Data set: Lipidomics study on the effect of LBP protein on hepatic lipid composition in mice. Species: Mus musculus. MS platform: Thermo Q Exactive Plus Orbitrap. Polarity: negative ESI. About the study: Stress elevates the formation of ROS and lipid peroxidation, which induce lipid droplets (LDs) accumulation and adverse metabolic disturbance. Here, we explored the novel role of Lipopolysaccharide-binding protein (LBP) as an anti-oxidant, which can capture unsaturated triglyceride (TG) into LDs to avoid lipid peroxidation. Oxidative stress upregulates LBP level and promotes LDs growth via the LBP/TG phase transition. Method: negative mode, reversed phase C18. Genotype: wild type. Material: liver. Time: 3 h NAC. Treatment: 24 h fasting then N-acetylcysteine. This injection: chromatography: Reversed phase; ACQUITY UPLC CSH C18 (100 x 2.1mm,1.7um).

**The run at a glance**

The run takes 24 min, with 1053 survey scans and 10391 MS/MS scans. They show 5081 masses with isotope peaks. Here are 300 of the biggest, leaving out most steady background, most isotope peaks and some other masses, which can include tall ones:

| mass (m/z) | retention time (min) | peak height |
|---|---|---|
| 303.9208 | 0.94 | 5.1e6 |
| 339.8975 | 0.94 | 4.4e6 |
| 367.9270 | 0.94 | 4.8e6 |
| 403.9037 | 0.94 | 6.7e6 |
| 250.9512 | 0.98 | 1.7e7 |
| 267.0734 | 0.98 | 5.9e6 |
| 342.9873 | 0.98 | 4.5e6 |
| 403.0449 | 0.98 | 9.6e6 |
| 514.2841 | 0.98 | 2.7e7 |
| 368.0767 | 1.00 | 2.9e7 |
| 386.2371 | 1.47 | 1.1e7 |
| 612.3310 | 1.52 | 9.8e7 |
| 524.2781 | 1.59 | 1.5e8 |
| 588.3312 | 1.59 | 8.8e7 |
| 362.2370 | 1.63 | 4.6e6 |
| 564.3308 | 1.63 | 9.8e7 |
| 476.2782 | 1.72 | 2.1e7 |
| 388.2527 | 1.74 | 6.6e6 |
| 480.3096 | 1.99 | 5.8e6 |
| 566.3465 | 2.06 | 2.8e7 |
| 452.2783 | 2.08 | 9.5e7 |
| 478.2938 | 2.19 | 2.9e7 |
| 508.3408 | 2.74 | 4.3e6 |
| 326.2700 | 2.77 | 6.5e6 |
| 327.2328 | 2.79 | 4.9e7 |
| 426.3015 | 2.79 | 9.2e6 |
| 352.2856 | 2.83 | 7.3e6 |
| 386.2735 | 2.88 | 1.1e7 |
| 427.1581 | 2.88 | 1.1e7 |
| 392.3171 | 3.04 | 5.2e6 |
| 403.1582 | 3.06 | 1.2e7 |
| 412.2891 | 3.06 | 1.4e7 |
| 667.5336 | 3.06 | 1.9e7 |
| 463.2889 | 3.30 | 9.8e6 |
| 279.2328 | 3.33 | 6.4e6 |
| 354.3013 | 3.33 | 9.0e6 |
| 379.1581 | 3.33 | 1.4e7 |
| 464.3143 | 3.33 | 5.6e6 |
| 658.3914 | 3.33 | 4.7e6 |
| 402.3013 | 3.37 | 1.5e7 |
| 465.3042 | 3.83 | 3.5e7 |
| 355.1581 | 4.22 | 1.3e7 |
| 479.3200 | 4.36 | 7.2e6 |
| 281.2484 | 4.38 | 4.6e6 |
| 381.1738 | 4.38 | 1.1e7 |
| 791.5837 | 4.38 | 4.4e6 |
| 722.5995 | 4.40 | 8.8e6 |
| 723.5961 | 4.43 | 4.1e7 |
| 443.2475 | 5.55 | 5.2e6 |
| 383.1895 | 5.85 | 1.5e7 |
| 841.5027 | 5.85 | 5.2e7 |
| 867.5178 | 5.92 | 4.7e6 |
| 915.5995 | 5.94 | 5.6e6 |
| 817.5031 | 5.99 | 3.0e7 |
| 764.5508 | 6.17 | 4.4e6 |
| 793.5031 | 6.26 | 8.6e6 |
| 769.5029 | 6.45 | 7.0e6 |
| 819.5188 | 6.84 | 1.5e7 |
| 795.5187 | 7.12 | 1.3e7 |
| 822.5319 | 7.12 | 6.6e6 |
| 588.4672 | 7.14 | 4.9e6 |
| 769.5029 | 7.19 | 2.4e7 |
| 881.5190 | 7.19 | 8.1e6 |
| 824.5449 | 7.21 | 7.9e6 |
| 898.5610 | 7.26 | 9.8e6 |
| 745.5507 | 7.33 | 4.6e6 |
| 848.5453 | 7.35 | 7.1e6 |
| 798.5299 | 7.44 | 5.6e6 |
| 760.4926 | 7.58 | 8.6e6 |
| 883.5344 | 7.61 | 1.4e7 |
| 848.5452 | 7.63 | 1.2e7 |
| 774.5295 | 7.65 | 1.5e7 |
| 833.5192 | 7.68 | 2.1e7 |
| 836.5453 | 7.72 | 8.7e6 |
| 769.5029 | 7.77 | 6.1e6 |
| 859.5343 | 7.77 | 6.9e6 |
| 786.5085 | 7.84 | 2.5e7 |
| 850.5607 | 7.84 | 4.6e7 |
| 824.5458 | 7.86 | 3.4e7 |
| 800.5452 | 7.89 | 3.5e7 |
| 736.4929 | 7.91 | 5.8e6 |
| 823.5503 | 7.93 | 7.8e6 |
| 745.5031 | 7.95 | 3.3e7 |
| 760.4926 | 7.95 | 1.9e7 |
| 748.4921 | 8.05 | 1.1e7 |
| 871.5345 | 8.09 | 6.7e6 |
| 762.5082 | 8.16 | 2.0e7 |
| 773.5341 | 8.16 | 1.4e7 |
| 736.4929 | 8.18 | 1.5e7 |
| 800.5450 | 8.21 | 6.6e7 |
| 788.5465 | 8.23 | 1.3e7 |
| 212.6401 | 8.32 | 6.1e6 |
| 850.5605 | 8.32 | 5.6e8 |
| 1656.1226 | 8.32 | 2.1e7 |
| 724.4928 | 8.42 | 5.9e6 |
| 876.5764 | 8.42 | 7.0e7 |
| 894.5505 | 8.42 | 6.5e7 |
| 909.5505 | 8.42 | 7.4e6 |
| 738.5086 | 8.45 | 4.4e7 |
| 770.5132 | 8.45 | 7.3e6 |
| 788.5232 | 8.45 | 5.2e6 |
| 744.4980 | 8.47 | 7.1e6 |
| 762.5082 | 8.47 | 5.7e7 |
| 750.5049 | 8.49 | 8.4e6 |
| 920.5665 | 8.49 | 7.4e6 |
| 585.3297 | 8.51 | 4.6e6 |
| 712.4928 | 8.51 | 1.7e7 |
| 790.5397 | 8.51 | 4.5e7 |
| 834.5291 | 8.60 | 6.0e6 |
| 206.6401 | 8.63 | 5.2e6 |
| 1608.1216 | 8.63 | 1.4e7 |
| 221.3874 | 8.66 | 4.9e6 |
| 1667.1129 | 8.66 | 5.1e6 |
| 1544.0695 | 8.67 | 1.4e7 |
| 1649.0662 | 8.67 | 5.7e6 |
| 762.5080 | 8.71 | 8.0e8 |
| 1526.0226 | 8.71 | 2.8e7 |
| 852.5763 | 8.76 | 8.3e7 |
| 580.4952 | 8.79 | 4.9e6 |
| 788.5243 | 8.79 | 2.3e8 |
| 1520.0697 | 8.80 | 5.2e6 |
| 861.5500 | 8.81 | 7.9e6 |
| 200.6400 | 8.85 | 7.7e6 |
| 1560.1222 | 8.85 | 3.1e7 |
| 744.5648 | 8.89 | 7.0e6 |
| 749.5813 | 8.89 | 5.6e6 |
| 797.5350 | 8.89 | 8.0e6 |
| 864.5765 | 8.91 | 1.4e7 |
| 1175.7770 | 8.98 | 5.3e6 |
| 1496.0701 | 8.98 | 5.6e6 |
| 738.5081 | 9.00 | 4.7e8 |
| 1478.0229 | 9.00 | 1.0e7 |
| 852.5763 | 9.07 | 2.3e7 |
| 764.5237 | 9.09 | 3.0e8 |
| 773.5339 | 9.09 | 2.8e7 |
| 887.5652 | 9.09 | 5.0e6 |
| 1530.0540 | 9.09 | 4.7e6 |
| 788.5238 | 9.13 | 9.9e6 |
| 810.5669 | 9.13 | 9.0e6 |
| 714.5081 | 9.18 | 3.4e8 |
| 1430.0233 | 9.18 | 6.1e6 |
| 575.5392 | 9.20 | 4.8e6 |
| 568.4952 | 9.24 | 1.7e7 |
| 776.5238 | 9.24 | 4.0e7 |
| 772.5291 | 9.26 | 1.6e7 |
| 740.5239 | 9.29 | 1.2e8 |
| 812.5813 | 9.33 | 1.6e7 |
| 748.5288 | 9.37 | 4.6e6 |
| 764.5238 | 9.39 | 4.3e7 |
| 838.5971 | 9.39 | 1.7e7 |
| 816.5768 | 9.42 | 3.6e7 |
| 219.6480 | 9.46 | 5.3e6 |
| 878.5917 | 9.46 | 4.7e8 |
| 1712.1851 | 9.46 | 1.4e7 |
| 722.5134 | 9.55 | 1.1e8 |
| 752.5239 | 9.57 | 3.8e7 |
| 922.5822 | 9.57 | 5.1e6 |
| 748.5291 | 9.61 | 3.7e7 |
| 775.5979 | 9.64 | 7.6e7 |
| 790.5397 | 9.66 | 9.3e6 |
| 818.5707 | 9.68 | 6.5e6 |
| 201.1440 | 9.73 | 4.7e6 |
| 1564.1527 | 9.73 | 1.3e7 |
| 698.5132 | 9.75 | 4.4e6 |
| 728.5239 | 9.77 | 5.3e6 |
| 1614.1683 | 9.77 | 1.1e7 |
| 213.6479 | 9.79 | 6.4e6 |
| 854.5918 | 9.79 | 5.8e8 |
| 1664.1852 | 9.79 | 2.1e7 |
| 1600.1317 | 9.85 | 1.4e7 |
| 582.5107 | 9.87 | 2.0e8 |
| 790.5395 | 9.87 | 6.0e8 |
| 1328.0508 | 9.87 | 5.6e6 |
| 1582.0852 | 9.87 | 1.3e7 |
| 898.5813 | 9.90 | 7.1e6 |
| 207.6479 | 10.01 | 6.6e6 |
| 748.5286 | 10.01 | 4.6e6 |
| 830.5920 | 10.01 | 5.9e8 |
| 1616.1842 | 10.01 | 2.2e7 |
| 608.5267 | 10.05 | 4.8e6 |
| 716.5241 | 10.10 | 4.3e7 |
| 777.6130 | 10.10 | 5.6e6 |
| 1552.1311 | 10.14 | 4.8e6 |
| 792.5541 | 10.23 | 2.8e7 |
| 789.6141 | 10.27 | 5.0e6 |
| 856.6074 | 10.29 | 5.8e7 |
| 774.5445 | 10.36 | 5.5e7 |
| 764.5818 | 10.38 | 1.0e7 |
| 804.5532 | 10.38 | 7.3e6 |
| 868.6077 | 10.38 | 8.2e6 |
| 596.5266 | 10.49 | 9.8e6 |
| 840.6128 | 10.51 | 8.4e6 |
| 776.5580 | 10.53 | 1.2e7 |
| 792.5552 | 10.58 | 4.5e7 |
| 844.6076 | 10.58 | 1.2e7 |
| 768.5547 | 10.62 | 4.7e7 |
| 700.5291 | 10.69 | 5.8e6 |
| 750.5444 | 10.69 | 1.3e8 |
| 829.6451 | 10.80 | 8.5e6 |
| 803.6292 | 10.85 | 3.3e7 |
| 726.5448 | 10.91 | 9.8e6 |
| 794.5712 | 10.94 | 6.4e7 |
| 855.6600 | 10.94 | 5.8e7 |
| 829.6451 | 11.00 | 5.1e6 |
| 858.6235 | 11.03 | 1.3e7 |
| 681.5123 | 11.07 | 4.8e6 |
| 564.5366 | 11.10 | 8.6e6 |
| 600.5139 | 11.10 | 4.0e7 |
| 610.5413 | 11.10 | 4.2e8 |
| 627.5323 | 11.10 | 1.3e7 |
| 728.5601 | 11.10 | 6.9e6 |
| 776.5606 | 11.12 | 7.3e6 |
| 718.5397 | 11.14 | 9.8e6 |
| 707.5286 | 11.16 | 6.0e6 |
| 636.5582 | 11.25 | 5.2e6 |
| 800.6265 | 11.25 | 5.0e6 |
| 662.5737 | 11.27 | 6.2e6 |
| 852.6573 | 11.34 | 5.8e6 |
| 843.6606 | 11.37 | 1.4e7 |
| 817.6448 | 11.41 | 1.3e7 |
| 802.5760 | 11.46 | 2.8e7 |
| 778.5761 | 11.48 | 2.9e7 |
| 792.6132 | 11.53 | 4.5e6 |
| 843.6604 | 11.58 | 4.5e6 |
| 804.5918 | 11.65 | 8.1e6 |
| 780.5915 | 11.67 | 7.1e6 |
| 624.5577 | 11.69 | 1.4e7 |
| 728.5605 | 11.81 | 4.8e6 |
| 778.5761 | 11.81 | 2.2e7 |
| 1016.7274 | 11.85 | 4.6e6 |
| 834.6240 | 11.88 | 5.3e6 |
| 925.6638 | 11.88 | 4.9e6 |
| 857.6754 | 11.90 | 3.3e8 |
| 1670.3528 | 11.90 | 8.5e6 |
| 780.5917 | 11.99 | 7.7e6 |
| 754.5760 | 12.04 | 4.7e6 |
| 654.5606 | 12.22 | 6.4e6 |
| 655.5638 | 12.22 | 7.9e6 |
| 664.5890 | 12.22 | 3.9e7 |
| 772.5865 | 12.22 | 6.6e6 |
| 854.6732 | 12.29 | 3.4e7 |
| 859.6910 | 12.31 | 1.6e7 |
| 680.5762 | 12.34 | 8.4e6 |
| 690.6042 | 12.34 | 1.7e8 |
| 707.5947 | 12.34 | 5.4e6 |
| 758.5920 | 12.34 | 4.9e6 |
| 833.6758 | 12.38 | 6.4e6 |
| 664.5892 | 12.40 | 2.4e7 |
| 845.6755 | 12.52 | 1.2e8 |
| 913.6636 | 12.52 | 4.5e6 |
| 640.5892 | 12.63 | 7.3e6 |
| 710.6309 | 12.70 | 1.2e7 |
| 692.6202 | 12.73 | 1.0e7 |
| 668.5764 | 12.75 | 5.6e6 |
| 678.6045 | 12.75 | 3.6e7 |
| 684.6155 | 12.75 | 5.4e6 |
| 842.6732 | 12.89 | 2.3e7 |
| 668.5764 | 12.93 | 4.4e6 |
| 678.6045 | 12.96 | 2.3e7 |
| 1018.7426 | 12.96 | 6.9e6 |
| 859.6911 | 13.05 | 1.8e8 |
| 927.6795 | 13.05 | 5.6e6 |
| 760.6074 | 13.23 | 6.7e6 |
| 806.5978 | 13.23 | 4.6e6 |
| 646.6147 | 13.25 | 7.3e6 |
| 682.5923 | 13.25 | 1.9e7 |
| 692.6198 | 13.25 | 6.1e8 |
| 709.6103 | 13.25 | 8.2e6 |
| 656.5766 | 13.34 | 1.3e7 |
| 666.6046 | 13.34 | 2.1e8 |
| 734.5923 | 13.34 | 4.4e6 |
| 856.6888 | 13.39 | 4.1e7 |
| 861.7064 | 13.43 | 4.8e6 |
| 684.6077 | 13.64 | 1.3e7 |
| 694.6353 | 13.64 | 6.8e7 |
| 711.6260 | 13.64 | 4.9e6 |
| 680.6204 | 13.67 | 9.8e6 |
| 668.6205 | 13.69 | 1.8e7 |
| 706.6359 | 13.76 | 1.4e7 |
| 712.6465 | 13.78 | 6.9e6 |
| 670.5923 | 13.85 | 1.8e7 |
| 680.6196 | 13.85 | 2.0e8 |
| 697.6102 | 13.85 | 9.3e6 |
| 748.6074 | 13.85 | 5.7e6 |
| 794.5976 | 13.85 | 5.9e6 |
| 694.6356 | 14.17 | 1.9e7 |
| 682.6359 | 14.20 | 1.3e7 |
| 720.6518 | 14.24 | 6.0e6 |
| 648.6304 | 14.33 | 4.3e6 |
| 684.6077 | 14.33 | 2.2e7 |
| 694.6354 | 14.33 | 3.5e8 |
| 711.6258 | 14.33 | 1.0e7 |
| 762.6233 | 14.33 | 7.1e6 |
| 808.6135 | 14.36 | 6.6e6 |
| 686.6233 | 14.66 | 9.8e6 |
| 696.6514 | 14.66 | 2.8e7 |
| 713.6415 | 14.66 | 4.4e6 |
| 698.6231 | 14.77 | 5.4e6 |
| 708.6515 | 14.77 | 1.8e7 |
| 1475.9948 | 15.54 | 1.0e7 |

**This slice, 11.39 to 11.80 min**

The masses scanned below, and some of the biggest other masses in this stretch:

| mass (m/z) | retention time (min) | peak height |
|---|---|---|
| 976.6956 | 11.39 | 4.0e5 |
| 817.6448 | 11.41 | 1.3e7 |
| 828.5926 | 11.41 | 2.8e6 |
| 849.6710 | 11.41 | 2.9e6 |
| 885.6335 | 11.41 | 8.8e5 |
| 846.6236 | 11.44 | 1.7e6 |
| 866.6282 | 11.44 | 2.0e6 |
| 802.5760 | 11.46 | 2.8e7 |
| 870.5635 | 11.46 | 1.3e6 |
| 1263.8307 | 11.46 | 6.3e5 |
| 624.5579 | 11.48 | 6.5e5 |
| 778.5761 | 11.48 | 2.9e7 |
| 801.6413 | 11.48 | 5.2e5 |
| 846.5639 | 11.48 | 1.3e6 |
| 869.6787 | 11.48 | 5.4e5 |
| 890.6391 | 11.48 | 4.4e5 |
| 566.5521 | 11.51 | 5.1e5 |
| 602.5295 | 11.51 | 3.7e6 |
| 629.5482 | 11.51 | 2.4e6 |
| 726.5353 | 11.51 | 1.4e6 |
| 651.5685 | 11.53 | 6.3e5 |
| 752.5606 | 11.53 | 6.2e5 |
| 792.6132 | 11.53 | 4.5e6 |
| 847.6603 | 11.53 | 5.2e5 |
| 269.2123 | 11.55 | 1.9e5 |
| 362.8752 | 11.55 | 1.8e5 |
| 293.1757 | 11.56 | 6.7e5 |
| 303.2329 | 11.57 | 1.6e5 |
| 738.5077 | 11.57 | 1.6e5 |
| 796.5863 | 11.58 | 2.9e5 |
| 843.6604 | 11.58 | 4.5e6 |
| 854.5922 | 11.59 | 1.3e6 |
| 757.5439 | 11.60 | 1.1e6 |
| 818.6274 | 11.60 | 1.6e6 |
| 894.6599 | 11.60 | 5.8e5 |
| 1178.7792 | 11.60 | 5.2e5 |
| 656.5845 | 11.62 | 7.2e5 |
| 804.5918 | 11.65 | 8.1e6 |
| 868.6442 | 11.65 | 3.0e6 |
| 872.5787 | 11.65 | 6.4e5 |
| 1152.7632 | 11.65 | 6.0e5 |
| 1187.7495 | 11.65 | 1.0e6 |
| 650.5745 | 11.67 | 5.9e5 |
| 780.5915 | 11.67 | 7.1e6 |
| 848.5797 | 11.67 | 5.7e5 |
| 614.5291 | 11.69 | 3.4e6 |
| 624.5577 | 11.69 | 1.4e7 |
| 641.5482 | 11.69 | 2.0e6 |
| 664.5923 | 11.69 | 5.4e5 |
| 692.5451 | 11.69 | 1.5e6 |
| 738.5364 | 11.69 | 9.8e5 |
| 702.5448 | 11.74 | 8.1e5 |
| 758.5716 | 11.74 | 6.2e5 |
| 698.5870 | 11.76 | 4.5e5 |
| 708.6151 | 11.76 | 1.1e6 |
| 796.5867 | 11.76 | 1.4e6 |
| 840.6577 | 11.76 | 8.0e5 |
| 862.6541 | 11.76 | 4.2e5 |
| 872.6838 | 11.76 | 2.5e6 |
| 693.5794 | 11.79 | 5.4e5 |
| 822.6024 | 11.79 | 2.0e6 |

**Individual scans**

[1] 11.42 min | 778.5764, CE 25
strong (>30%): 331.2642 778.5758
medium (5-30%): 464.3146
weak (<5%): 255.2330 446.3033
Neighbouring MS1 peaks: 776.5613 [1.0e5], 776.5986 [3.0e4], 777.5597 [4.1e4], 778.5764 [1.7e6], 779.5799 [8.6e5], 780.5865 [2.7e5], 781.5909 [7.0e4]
Lipid PE O-40:5 (C45H82NO7P, [M-H]-); chains and positions are not fixed. Estimated probability 0.98.
Assigned peaks: 255.2330: C16H31O2-; 331.2642: C22H35O2-; 446.3033: C23H45NO5P-; 464.3146: C23H47NO6P-; 778.5758: precursor

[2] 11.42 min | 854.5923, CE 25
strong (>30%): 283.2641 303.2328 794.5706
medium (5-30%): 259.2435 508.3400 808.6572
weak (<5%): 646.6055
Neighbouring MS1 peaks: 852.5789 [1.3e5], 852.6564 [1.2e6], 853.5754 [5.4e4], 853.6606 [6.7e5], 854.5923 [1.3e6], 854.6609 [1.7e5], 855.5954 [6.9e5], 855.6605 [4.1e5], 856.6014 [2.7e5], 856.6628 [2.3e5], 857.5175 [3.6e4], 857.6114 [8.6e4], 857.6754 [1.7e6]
[M+HCOO]- of PC 18:0_20:4, C46H84NO8P (rule-based lipid annotation). Double-bond positions are not determined.
Assigned peaks: 259.2435: C19H31-; 283.2641: C18H35O2-; 303.2328: C20H31O2-; 508.3400: C25H51NO7P-; 794.5706: C45H81NO8P- (C2H4O2 lost)

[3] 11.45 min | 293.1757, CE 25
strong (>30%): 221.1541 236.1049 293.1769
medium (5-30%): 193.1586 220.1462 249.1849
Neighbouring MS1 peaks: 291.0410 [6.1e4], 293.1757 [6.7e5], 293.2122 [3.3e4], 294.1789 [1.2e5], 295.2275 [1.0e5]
Composition C17H25O4-; not identified further. Estimated probability 1.00.
Assigned peaks: 220.1462: C14H20O2-•; 221.1541: C14H21O2- (C3H4O2 lost); 236.1049: C13H16O4-•; 249.1849: C16H25O2- (CO2 lost); 293.1769: precursor

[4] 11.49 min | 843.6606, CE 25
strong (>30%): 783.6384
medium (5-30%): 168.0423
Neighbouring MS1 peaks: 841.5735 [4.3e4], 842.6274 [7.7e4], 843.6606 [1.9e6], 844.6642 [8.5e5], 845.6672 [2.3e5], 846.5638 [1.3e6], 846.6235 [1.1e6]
Lipid: SM 41:2;O2 (C46H91N2O6P, [M+HCOO]-). Sum composition; the individual chains are not resolved.
Assigned peaks: 168.0423: C4H11NO4P-; 783.6384: C45H88N2O6P- (C2H4O2 lost)

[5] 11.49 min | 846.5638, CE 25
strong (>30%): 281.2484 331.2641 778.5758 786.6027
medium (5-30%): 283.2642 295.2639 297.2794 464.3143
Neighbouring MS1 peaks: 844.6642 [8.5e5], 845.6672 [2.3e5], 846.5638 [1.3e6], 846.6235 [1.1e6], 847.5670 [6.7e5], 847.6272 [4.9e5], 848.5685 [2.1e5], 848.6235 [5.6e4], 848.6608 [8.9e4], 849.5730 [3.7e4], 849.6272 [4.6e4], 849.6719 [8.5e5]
Comes out with scan 1, and together they fit one molecule, C45H82NO7P, as [M-H]- there and [M-H+HCOONa]- here. Probably PE O-40:5, C45H82NO7P, as [M-H+HCOONa]-. This ion alone may not settle the call. Estimated probability 0.88.
Assigned peaks: 281.2484: C18H33O2-; 283.2642: C18H35O2-; 295.2639: C19H35O2-; 297.2794: C19H37O2-; 331.2641: C22H35O2-; 778.5758: C45H81NO7P- (CHNaO2 lost)

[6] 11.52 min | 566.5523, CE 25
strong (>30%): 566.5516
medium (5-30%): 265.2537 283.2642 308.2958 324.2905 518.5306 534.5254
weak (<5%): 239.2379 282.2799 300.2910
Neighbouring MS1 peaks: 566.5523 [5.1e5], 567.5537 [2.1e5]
Composition C36H72NO3-; not identified further. Estimated probability 1.00.
Assigned peaks: 239.2379: C16H31O-; 265.2537: C18H33O-; 282.2799: C18H36NO-; 283.2642: C18H35O2-; 300.2910: C18H38NO2-; 308.2958: C20H38NO-; 324.2905: C20H38NO2-; 518.5306: C35H68NO- (CH4O2 lost); 534.5254: C35H68NO2- (CH4O lost); 566.5516: precursor

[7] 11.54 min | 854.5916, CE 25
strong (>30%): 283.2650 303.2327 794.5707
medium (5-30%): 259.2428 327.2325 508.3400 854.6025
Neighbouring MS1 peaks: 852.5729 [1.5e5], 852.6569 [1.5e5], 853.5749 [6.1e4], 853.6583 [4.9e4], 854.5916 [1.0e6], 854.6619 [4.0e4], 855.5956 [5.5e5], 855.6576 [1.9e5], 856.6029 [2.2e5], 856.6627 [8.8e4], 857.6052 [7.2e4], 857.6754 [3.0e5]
The fragments point to phosphatidylcholine: PC 18:0_20:4, C46H84NO8P, [M+HCOO]-.
Assigned peaks: 259.2428: C19H31-; 303.2327: C20H31O2-; 327.2325: C22H31O2-; 508.3400: C25H51NO7P-; 794.5707: C45H81NO8P- (C2H4O2 lost)

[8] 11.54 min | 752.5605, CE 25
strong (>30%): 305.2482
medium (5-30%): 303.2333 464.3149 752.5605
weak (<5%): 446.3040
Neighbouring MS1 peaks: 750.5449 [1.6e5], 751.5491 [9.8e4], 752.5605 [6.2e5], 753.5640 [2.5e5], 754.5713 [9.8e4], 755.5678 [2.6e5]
C43H79NO7P-; most likely C43H80NO7P as [M-H]-. No structure assigned. Estimated probability 1.00.
Assigned peaks: 303.2333: C20H31O2-; 305.2482: C20H33O2-; 446.3040: C23H45NO5P-; 464.3149: C23H47NO6P-; 752.5605: precursor

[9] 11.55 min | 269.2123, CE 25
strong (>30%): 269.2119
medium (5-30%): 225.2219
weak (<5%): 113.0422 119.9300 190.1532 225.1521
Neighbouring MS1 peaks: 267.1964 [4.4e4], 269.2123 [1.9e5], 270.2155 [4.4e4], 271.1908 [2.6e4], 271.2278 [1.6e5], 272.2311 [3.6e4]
Tentative composition C16H29O3-.

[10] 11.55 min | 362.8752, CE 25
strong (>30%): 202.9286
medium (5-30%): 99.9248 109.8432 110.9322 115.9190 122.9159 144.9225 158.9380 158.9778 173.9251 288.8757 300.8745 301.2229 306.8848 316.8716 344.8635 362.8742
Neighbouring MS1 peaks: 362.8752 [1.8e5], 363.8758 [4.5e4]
Likely inorganic or metal-containing ion. Estimated probability 0.80.

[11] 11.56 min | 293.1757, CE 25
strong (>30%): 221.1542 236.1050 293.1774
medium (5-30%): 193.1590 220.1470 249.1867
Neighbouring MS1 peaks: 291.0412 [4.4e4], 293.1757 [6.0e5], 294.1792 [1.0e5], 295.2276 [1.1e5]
Composition C17H25O4-; not identified further. Estimated probability 1.00.
Assigned peaks: 193.1590: C13H21O- (C4H4O3 lost); 220.1470: C14H20O2-•; 221.1542: C14H21O2- (C3H4O2 lost); 236.1050: C13H16O4-•; 249.1867: C16H25O2- (CO2 lost); 293.1774: precursor

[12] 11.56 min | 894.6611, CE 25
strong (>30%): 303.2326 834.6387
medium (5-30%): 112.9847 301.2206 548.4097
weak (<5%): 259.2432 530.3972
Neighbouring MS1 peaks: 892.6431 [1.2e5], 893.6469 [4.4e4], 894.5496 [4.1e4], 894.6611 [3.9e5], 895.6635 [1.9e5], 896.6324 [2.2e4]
Composition C51H93NO9P-; not identified further. Estimated probability 0.97.
Assigned peaks: 259.2432: C19H31-; 303.2326: C20H31O2-; 530.3972: C29H57NO5P-; 548.4097: C29H59NO6P-; 834.6387: C49H89NO7P- (C2H4O2 lost)

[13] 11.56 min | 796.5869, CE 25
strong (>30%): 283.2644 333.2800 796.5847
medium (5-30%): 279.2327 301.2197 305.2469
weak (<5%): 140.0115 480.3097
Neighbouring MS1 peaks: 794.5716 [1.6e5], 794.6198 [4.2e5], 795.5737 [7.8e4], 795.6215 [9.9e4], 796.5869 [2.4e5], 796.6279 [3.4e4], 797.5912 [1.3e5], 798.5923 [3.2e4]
PE 18:0_22:3, C45H84NO8P, [M-H]-; phosphatidylethanolamine by its class-specific fragments. Chain lengths come from the fragments; sn-positions and double-bond positions are open.
Assigned peaks: 140.0115: C2H7NO4P-; 279.2327: C18H31O2-; 283.2644: C18H35O2-; 333.2800: C22H37O2-; 480.3097: C23H47NO7P-; 796.5847: precursor

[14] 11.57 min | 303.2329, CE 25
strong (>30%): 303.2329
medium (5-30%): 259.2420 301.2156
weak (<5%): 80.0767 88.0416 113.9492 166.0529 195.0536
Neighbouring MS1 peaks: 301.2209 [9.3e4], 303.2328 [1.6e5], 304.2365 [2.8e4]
Tentative composition C20H31O2-. Possibly formed in the source.

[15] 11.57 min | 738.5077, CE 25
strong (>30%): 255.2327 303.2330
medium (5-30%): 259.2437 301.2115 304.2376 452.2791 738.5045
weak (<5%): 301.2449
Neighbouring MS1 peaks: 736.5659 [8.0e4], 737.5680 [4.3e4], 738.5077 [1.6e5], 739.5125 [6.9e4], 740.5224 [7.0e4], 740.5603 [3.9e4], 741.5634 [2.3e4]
C41H73NO8P-; most likely C41H74NO8P as [M-H]-. No structure assigned. Estimated probability 0.98.
Assigned peaks: 255.2327: C16H31O2-; 259.2437: C19H31-; 303.2330: C20H31O2-; 452.2791: C21H43NO7P-; 738.5045: precursor

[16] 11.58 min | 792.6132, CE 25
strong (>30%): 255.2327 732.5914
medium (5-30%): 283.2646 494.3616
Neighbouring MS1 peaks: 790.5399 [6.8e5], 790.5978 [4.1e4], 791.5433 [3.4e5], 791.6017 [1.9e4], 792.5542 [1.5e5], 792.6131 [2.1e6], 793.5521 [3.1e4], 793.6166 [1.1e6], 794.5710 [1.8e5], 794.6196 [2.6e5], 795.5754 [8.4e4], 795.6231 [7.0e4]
A weak lead: PC O-34:0, C42H86NO7P, [M+HCOO]-. Estimated probability 0.68.
Assigned peaks: 255.2327: C16H31O2-; 283.2646: C18H35O2-; 494.3616: C25H53NO6P-; 732.5914: C41H83NO7P- (C2H4O2 lost)

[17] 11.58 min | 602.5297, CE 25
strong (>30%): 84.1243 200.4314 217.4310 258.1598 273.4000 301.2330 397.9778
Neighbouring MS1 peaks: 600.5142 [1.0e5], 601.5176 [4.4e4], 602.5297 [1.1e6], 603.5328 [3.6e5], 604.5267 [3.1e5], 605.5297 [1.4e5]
Elutes with scan 6, and the two masses fit one molecule, C36H73NO3, as [M-H]- there and [M+Cl]- here. The ion is then C36H73ClNO3-.

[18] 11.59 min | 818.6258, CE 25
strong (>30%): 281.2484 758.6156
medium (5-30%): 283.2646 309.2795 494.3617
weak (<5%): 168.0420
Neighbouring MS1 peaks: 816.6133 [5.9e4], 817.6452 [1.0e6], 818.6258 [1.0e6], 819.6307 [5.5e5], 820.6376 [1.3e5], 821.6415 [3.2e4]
Composition C45H89NO9P-; not identified further.

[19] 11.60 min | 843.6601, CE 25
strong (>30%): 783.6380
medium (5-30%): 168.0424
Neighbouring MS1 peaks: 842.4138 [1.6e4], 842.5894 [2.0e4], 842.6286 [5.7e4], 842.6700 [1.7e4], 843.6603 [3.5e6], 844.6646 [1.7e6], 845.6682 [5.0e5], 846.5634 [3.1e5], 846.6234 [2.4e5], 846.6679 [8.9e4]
[M+HCOO]- of SM 41:2;O2, C46H91N2O6P (rule-based lipid annotation).
Assigned peaks: 168.0424: C4H11NO4P-; 783.6380: C45H88N2O6P- (C2H4O2 lost)

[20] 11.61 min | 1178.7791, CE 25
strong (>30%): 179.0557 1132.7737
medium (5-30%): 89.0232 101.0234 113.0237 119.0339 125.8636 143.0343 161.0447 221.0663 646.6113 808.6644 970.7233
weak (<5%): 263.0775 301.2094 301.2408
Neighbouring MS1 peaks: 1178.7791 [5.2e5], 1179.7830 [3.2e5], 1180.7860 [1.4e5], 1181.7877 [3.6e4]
Composition C61H112NO20-; not identified further. Estimated probability 0.98.
Assigned peaks: 101.0234: C4H5O3-; 113.0237: C5H5O3-; 119.0339: C4H7O4-; 143.0343: C6H7O4-; 161.0447: C6H9O5-; 179.0557: C6H11O6-; 221.0663: C8H13O7-; 263.0775: C10H15O8-; 1132.7737: C60H110NO18- (CH2O2 lost)

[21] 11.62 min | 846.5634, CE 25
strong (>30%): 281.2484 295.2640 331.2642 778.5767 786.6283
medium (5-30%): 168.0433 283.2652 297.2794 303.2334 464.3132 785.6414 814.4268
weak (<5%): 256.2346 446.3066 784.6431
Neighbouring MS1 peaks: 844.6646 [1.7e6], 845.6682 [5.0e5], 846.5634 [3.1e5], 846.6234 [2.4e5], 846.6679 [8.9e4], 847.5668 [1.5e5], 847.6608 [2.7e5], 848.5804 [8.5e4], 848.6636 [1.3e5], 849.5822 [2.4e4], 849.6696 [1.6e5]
This mass peaks at the same time as that of scan 1, and together they fit one molecule, C45H82NO7P, as [M-H]- there and [M-H+HCOONa]- here. That would make the ion C46H82NNaO9P-.
Assigned peaks: 281.2484: C18H33O2-; 295.2640: C19H35O2-; 297.2794: C19H37O2-; 303.2334: C20H31O2-; 331.2642: C22H35O2-; 446.3066: C30H40NO2-; 778.5767: C45H81NO7P- (CHNaO2 lost)

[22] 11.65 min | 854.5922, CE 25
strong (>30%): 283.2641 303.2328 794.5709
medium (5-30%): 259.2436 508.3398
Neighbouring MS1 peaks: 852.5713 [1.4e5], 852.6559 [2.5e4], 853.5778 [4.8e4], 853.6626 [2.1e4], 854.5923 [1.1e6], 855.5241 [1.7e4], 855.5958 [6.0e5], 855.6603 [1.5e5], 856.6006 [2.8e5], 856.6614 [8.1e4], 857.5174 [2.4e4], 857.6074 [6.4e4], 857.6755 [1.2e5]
PC 18:0_20:4, C46H84NO8P, [M+HCOO]-; phosphatidylcholine by its class-specific fragments.
Assigned peaks: 259.2436: C19H31-; 283.2641: C18H35O2-; 303.2328: C20H31O2-; 508.3398: C25H51NO7P-; 794.5709: C45H81NO8P- (C2H4O2 lost)

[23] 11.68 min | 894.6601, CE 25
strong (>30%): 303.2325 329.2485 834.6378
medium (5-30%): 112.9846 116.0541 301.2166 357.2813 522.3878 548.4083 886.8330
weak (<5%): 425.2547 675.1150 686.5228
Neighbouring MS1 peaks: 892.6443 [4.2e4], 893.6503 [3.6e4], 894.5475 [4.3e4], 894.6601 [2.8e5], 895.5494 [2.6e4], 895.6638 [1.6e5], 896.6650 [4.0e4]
Composition C51H93NO9P-; not identified further. Estimated probability 0.97.
Assigned peaks: 301.2166: C20H29O2-; 303.2325: C20H31O2-; 329.2485: C22H33O2-; 548.4083: C29H59NO6P-; 834.6378: C49H89NO7P- (C2H4O2 lost)

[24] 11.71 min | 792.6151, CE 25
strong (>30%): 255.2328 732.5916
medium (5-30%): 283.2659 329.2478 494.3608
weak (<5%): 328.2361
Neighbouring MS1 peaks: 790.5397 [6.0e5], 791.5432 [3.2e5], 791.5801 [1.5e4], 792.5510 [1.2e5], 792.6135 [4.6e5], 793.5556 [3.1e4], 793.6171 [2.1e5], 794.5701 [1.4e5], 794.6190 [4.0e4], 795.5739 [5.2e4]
A weak lead: PC O-34:0, C42H86NO7P, [M+HCOO]-. Estimated probability 0.67.
Assigned peaks: 255.2328: C16H31O2-; 329.2478: C22H33O2-; 494.3608: C25H53NO6P-; 732.5916: C41H83NO7P- (C2H4O2 lost)

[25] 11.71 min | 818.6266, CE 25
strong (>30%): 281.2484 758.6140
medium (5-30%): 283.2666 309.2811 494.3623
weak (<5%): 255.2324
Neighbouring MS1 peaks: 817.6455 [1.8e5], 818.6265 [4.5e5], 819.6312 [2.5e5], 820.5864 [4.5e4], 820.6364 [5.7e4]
Composition C45H89NO9P-; not identified further.

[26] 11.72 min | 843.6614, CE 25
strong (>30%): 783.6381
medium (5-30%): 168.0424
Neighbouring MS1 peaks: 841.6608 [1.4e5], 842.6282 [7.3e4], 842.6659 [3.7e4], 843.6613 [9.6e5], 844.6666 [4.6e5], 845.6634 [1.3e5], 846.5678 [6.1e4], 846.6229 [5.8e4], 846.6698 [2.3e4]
SM 41:2;O2, C46H91N2O6P, [M+HCOO]-; sphingomyelin by its class-specific fragments. Sum composition; the individual chains are not resolved.
Assigned peaks: 168.0424: C4H11NO4P-; 783.6381: C45H88N2O6P- (C2H4O2 lost)

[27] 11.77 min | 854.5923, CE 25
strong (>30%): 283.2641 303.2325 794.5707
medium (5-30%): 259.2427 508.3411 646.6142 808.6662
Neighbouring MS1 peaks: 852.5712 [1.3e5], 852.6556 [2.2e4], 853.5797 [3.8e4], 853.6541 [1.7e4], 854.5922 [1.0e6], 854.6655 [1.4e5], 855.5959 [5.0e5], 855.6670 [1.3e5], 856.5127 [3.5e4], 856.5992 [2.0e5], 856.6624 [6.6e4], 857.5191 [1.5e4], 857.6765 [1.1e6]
Fragments are those of a phosphatidylcholine. Mass fits PC 18:0_20:4, C46H84NO8P, as [M+HCOO]-.
Assigned peaks: 259.2427: C19H31-; 283.2641: C18H35O2-; 303.2325: C20H31O2-; 508.3411: C25H51NO7P-; 646.6142: C42H80NO3-; 794.5707: C45H81NO8P- (C2H4O2 lost)

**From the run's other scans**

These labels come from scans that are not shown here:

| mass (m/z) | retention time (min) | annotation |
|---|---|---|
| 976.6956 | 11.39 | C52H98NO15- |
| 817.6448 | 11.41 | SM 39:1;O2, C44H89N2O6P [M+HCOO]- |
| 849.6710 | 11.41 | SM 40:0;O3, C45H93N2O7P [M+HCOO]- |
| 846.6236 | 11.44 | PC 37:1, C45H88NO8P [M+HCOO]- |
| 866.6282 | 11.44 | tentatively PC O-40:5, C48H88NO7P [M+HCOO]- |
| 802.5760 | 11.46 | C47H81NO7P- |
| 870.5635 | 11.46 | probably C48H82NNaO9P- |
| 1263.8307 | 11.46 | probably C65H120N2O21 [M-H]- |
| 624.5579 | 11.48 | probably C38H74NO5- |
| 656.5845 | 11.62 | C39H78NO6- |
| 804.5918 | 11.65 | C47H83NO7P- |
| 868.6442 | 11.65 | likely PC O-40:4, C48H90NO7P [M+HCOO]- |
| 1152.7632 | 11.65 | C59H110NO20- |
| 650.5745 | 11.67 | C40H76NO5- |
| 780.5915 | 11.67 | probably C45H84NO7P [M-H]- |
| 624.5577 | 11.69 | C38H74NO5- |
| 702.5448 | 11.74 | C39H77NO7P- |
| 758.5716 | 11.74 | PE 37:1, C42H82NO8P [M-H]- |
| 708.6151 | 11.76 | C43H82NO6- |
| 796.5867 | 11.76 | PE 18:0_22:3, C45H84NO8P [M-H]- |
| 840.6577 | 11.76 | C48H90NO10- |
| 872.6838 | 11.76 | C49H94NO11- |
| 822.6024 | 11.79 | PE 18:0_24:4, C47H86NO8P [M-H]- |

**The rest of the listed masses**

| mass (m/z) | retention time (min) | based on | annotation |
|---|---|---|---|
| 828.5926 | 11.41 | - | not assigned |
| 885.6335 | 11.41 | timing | probably [M+HCOO+HCOONa]- of the molecule that gives 817.6448 (SM 39:1;O2) |
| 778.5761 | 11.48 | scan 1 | PE O-40:5, C45H82NO7P [M-H]- |
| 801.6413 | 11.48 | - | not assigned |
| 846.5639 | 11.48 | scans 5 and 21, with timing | probably [M-H+HCOONa]- of the molecule that gives 778.5761 (PE O-40:5) |
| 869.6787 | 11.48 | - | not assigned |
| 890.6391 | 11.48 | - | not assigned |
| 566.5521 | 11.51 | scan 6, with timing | probably [M-H]- of the molecule that gives 602.5295 (tentatively C36H73NO3) |
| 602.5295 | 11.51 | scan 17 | tentatively C36H73ClNO3- (the spectrum may be mixed), which with 566.5521 and 629.5482 fits [M+Cl]- of C36H73NO3 |
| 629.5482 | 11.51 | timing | probably [M+NO3]- of the molecule that gives 602.5295 (tentatively C36H73NO3) |
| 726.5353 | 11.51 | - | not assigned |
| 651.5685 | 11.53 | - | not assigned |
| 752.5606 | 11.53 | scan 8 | probably C43H80NO7P [M-H]- |
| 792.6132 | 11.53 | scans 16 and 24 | tentatively PC O-34:0, C42H86NO7P [M+HCOO]- |
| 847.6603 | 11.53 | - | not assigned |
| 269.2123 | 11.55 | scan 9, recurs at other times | tentatively C16H29O3- (perhaps background, or a peak's tail) |
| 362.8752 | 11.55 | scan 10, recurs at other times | probably an inorganic or metal-containing ion (perhaps background, or a peak's tail) |
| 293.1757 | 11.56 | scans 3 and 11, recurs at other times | C17H25O4- (perhaps background, or a peak's tail) |
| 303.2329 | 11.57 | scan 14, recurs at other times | tentatively C20H31O2- (perhaps background, or a peak's tail) |
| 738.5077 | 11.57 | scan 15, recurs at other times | probably C41H74NO8P [M-H]- (perhaps background, or a peak's tail) |
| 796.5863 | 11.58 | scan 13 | PE 18:0_22:3, C45H84NO8P [M-H]- |
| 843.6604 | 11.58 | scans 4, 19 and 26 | SM 41:2;O2, C46H91N2O6P [M+HCOO]- |
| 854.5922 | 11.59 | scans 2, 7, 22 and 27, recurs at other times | PC 18:0_20:4, C46H84NO8P [M+HCOO]- (perhaps background, or a peak's tail) |
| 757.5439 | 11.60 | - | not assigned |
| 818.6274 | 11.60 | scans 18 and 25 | probably C45H89NO9P- |
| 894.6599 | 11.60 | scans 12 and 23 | C51H93NO9P- |
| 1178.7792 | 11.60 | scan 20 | C61H112NO20- |
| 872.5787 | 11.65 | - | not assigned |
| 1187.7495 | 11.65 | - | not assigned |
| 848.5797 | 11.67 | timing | probably [M-H+HCOONa]- of the molecule that gives 780.5915 (C45H84NO7P) |
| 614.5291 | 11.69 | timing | probably [M+Cl]- of the molecule that gives 624.5577 (C37H73NO3) |
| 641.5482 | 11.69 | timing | probably [M+NO3]- of the molecule that gives 624.5577 (C37H73NO3) |
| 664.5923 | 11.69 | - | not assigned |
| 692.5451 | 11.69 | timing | probably [M+HCOO+HCOONa]- of the molecule that gives 624.5577 (C37H73NO3) |
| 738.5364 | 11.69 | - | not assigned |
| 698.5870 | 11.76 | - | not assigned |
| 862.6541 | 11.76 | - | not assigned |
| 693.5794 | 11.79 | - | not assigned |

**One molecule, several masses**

- At 11.41 min, 2 masses probably come from one molecule, SM 39:1;O2 (C44H89N2O6P): 817.6448 [M+HCOO]- and 885.6335 [M+HCOO+HCOONa]-.
- At 11.48 min, 2 masses probably come from one molecule, PE O-40:5 (C45H82NO7P): 778.5761 [M-H]- and 846.5639 [M-H+HCOONa]-.
- At 11.51 min, 3 masses probably come from one molecule, C36H73NO3: 602.5295 [M+Cl]-, 566.5521 [M-H]- and 629.5482 [M+NO3]-.
- At 11.67 min, 2 masses probably come from one molecule, C45H84NO7P: 780.5915 [M-H]- and 848.5797 [M-H+HCOONa]-.
- At 11.69 min, 4 masses probably come from one molecule, C37H73NO3: 624.5577 [M+HCOO]-, 614.5291 [M+Cl]-, 641.5482 [M+NO3]- and 692.5451 [M+HCOO+HCOONa]-.